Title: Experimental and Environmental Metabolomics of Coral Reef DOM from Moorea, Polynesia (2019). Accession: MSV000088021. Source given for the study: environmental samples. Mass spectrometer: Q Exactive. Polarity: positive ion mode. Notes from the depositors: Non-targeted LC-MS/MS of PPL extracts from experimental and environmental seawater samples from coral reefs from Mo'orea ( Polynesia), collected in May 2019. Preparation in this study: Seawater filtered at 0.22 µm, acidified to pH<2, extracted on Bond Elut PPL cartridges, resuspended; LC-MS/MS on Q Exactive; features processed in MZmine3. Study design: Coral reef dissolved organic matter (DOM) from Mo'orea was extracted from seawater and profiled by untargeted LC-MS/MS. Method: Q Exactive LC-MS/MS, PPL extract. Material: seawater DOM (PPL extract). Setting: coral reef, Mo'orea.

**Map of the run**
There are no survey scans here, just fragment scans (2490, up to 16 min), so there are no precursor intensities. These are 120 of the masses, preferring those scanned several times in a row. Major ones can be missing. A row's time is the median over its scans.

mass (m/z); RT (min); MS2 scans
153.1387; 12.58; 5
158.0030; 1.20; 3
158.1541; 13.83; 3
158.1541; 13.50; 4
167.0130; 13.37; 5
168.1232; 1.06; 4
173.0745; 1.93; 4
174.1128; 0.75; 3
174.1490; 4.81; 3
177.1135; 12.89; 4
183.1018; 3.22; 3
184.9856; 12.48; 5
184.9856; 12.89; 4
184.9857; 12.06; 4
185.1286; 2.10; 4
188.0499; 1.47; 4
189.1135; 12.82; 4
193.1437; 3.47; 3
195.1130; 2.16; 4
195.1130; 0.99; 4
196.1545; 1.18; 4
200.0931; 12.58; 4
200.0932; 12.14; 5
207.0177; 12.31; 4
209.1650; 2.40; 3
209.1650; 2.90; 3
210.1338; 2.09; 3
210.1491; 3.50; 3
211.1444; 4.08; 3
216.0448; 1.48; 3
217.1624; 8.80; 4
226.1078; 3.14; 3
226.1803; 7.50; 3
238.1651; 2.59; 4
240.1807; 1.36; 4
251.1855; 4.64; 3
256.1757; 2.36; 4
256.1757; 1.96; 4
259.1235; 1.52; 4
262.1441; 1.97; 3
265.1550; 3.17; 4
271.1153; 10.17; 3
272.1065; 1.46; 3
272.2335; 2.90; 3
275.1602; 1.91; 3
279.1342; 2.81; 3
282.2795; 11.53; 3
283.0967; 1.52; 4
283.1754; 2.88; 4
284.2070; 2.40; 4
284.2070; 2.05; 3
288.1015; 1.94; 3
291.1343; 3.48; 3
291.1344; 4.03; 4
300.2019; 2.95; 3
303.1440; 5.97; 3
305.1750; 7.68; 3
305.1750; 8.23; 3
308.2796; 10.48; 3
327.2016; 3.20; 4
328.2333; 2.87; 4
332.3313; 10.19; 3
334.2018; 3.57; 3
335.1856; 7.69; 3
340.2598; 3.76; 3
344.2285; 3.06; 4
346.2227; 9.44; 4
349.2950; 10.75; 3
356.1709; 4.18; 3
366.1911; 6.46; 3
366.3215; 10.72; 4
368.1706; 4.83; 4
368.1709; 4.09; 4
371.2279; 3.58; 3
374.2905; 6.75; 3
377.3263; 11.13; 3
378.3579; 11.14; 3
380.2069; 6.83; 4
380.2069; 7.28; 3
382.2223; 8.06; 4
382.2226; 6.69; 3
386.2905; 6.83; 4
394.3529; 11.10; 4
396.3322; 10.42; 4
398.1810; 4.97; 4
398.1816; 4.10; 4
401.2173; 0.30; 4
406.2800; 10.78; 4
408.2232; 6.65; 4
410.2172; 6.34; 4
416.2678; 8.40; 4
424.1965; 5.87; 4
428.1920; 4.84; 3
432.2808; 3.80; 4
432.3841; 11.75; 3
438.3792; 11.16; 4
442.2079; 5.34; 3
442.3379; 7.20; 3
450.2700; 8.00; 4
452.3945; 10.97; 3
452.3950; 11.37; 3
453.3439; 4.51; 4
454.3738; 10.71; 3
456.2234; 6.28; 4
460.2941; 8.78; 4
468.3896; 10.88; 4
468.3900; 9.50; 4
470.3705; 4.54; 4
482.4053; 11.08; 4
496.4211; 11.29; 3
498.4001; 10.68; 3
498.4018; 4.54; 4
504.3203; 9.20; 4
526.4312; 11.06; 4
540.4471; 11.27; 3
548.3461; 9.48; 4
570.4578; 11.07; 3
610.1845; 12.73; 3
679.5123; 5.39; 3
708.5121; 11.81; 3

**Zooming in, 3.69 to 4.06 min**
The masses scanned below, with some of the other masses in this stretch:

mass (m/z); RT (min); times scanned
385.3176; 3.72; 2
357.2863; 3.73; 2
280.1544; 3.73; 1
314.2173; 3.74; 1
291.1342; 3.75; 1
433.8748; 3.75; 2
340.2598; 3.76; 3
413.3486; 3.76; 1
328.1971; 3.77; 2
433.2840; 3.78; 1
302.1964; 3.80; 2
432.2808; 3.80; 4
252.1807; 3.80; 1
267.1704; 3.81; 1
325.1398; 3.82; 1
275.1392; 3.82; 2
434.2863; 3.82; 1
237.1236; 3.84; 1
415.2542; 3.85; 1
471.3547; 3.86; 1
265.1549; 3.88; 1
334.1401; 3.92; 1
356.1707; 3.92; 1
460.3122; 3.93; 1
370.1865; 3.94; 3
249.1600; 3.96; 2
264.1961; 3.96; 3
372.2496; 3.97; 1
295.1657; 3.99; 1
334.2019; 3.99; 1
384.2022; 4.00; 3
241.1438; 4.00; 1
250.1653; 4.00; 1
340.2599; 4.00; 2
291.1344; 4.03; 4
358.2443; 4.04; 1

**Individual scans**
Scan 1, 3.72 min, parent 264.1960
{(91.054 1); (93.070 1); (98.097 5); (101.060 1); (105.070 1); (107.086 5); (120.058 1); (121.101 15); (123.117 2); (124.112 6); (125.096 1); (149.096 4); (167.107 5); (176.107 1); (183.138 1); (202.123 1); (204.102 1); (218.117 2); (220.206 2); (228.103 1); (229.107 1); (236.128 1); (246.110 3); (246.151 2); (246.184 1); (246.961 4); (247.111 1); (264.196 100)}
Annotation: Composition C16H26NO2+; not identified further. Estimated probability 1.00.

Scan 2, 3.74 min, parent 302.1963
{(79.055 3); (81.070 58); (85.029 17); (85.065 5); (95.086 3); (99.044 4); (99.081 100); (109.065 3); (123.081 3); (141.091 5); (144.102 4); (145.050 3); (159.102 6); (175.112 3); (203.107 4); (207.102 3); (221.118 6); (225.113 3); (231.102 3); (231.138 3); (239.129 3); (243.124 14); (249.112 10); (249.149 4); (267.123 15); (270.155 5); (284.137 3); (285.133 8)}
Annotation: Precursor loses C3H9N to 243.124. Ion formula probably C15H28NO5+. Estimated probability 0.55.

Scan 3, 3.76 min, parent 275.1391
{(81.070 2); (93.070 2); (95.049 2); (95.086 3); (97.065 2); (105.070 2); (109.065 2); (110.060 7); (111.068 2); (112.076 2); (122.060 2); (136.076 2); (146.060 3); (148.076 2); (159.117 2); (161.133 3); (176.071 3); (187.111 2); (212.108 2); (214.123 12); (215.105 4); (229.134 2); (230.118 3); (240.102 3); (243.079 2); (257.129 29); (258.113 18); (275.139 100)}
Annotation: Composition C15H19N2O3+; not identified further. Estimated probability 0.99.

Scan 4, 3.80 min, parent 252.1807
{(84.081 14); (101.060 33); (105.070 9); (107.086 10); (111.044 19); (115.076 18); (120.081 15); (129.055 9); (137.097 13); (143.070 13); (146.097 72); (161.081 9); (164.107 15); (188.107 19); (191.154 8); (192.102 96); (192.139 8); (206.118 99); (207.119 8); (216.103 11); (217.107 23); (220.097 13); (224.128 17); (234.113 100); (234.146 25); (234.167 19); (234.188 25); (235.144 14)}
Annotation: Not annotated.

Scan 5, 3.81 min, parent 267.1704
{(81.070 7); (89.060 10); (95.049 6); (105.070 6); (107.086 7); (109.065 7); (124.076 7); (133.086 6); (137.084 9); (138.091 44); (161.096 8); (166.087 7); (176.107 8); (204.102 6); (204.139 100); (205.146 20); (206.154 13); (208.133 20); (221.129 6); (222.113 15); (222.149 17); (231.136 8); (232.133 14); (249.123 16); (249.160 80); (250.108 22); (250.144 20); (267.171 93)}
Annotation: Composition C14H23N2O3+; not identified further. Estimated probability 1.00.

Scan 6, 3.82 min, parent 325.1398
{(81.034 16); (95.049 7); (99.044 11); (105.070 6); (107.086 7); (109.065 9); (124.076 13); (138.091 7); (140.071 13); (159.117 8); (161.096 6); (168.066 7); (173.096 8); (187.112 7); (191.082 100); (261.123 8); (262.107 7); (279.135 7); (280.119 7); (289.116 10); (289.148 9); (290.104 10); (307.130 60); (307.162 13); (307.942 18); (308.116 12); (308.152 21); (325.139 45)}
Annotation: Ion C15H21N2O6+, likely [M+H]+ of C15H20N2O6; structure open. Estimated probability 0.77.
Ranked candidates for C15H20N2O6 [M+H]+:
  Quinoxalinedione + 2Methyl +, Cc1cc2[nH]c(=O)c(=O)n(CC(O)C(O)C(O)CO)c2cc1C (0.12)
  Cc1cc2[nH]c(=O)c(=O)n(C(O)C(O)C(O)CCO)c2cc1C (in silico) (0.04)
  something else (0.84)

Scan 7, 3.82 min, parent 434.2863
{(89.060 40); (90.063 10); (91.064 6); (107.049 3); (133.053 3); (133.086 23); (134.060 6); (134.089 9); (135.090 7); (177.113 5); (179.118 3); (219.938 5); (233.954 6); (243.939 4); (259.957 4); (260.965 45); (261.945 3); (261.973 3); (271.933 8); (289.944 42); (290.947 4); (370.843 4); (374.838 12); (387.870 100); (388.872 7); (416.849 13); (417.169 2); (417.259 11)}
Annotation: Precursor loses NH3 to 417.259. Fragments with one fitting formula: 133.086 C6H13O3+, 89.060 C4H9O2+.

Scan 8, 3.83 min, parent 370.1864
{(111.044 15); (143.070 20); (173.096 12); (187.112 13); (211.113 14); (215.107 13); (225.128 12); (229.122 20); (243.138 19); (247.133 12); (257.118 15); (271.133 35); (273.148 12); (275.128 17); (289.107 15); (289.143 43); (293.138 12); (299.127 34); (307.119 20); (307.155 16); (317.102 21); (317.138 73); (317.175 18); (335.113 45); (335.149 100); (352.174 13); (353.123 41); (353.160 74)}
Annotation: Composition C18H28NO7+; not identified further. Estimated probability 1.00.

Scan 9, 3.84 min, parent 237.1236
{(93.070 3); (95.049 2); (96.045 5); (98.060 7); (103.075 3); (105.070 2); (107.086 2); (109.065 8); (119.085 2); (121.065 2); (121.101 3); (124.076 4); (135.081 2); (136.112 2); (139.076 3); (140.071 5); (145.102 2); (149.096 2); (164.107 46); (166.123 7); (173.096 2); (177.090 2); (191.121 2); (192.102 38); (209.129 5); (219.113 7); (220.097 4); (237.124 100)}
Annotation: Composition C12H17N2O3+; not identified further. Estimated probability 1.00.

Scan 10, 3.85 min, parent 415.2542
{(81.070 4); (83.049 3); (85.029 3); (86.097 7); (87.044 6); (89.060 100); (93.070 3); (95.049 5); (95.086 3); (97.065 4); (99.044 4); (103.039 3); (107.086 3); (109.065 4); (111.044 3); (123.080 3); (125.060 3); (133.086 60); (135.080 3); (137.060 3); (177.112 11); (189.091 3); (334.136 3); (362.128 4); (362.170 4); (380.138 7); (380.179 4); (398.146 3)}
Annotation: Likely Nonaethylene glycol, OCCOCCOCCOCCOCCOCCOCCOCCOCCO (C18H38O10, [M+H]+). Estimated probability 0.87. Likely class: Organooxygen compounds.
Ranked candidates for C18H38O10 [M+H]+:
  Nonaethylene glycol, OCCOCCOCCOCCOCCOCCOCCOCCOCCO (0.87)
  something else (0.13)

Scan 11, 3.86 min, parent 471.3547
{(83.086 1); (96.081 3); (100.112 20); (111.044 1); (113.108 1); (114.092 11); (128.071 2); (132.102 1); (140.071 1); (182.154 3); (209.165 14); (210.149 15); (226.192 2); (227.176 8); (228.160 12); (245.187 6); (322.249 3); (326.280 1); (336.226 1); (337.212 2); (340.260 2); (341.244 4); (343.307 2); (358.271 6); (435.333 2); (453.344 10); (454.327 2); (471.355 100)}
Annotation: Ion C24H47N4O5+, likely [M+H]+ of C24H46N4O5; structure open. Estimated probability 0.97.

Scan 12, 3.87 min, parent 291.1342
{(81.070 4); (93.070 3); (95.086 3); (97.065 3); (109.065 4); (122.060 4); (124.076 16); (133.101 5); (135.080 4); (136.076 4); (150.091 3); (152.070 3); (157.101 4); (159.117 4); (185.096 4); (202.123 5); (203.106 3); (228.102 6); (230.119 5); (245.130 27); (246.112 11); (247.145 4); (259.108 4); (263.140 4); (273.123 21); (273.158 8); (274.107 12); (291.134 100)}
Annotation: Precursor loses NH3 to 274.107, H2O to 273.123, CH3NO to 246.112, CH2O2 to 245.130. Composition C15H19N2O4+; not identified further. Estimated probability 1.00.

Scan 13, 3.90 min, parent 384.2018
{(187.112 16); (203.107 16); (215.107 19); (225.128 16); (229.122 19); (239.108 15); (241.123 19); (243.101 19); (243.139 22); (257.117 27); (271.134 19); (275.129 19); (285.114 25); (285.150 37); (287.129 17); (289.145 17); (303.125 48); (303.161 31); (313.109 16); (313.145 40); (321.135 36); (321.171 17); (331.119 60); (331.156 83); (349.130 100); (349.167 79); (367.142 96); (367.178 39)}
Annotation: Ion C19H30NO7+, likely [M+NH4]+ of C19H26O7; structure open.

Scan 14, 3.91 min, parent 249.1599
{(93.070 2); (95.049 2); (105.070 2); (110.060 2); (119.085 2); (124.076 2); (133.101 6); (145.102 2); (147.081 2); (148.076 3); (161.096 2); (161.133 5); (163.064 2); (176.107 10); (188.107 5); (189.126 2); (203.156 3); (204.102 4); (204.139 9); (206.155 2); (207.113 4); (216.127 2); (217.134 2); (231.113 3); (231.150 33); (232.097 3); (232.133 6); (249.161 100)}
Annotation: Composition C14H21N2O2+; not identified further. Estimated probability 0.99.

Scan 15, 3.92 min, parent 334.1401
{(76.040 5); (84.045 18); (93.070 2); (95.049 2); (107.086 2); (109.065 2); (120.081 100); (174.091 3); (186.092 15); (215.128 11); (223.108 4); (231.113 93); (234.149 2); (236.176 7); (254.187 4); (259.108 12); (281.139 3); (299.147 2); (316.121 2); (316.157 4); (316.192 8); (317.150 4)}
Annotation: Composition C16H20N3O5+; not identified further. Estimated probability 0.99.

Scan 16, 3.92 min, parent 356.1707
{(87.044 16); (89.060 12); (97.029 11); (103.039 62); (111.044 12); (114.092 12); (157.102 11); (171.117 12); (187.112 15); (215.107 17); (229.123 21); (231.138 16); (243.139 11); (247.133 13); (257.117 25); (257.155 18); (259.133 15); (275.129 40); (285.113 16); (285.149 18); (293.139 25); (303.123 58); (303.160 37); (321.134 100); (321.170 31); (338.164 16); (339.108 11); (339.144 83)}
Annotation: Composition C17H26NO7+; not identified further. Estimated probability 1.00.

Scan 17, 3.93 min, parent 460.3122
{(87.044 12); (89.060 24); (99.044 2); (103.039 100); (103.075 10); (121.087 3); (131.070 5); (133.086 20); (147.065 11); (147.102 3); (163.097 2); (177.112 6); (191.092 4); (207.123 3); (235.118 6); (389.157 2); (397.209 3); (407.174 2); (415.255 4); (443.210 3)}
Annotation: Ion C20H46NO10+, likely [M+NH4]+ of C20H42O10; structure open. Estimated probability 0.75. Likely class: Organooxygen compounds.
Ranked candidates for C20H42O10 [M+NH4]+:
  PEG-10EO, CCOCCOCCOCCOCCOCCOCCOCCOCCOCCO (0.12)
  something else (0.88)

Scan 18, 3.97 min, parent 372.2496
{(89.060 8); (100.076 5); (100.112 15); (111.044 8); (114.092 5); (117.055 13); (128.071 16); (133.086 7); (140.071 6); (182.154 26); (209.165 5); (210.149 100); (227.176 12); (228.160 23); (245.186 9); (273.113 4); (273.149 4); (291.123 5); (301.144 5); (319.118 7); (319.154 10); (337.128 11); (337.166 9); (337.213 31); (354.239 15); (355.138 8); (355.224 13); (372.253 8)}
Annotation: Ion C18H34N3O5+, likely [M+H]+ of C18H33N3O5; structure open. Estimated probability 0.81.

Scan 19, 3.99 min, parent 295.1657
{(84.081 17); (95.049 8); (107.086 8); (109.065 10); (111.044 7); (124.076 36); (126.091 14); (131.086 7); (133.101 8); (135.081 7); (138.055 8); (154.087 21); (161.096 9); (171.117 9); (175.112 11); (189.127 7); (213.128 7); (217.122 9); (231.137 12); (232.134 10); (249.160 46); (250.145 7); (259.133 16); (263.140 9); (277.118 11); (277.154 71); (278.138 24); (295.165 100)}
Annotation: Precursor loses NH3 to 278.138, H2O to 277.154, CH4O to 263.140, CH2O2 to 249.160. Composition C15H23N2O4+; not identified further. This scan alone may not settle the call. Estimated probability 0.93.

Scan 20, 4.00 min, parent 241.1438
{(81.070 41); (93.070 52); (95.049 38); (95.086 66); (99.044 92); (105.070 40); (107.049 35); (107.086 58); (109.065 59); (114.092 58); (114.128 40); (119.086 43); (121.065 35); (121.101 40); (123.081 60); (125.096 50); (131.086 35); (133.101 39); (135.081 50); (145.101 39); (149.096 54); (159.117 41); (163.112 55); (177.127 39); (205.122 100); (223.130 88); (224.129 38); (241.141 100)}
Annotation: Ion C13H21O4+, likely [M+H]+ of C13H20O4; structure open. Estimated probability 0.94.

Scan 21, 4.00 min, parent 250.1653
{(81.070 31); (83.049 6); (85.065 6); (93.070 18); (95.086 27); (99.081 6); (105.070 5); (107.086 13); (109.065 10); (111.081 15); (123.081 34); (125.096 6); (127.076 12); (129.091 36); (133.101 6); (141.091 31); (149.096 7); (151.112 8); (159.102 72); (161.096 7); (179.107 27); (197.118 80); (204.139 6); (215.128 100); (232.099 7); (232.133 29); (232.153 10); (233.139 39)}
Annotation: Composition C11H24NO5+; not identified further. Estimated probability 1.00.

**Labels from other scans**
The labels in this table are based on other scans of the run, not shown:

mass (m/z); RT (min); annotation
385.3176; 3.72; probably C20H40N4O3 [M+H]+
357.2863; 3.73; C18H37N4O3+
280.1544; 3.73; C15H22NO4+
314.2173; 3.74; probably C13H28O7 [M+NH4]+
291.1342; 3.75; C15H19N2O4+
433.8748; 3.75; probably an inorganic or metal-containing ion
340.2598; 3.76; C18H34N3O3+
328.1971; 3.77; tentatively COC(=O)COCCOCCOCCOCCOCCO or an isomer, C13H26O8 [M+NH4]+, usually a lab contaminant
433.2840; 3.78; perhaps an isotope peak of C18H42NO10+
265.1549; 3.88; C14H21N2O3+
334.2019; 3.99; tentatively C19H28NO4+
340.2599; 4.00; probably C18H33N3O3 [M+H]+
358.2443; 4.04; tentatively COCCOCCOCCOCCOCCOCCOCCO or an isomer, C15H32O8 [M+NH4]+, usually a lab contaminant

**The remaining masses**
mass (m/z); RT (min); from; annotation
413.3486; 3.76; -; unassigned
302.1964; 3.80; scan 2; tentatively C15H28NO5+
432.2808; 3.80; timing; probably [M+NH4]+ of the molecule that gives 415.2542 (likely Nonaethylene glycol), usually a lab contaminant
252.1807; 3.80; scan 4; unassigned
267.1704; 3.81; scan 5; C14H23N2O3+
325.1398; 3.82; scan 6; probably C15H20N2O6 [M+H]+
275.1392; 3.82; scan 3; C15H19N2O3+
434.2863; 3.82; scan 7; unassigned
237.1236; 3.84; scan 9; C12H17N2O3+
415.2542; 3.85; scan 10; likely Nonaethylene glycol, C18H38O10 [M+H]+, usually a lab contaminant
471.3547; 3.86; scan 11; probably C24H46N4O5 [M+H]+
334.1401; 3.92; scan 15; C16H20N3O5+
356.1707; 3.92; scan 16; C17H26NO7+
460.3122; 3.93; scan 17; probably C20H42O10 [M+NH4]+, in a PEG-type series, so probably a contaminant
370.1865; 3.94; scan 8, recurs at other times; C18H28NO7+ (perhaps background, or a peak's tail)
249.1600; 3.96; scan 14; C14H21N2O2+
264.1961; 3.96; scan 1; C16H26NO2+
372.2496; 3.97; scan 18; probably C18H33N3O5 [M+H]+
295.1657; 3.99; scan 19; probably C15H23N2O4+
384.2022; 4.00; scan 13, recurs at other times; probably C19H26O7 [M+NH4]+ (perhaps background, or a peak's tail)
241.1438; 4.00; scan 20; probably C13H20O4 [M+H]+
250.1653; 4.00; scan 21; C11H24NO5+
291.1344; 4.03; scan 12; C15H19N2O4+

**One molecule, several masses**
- At 3.85 min, 2 masses probably come from one molecule, likely Nonaethylene glycol (C18H38O10), usually a lab contaminant: 415.2542 [M+H]+ and 432.2808 [M+NH4]+.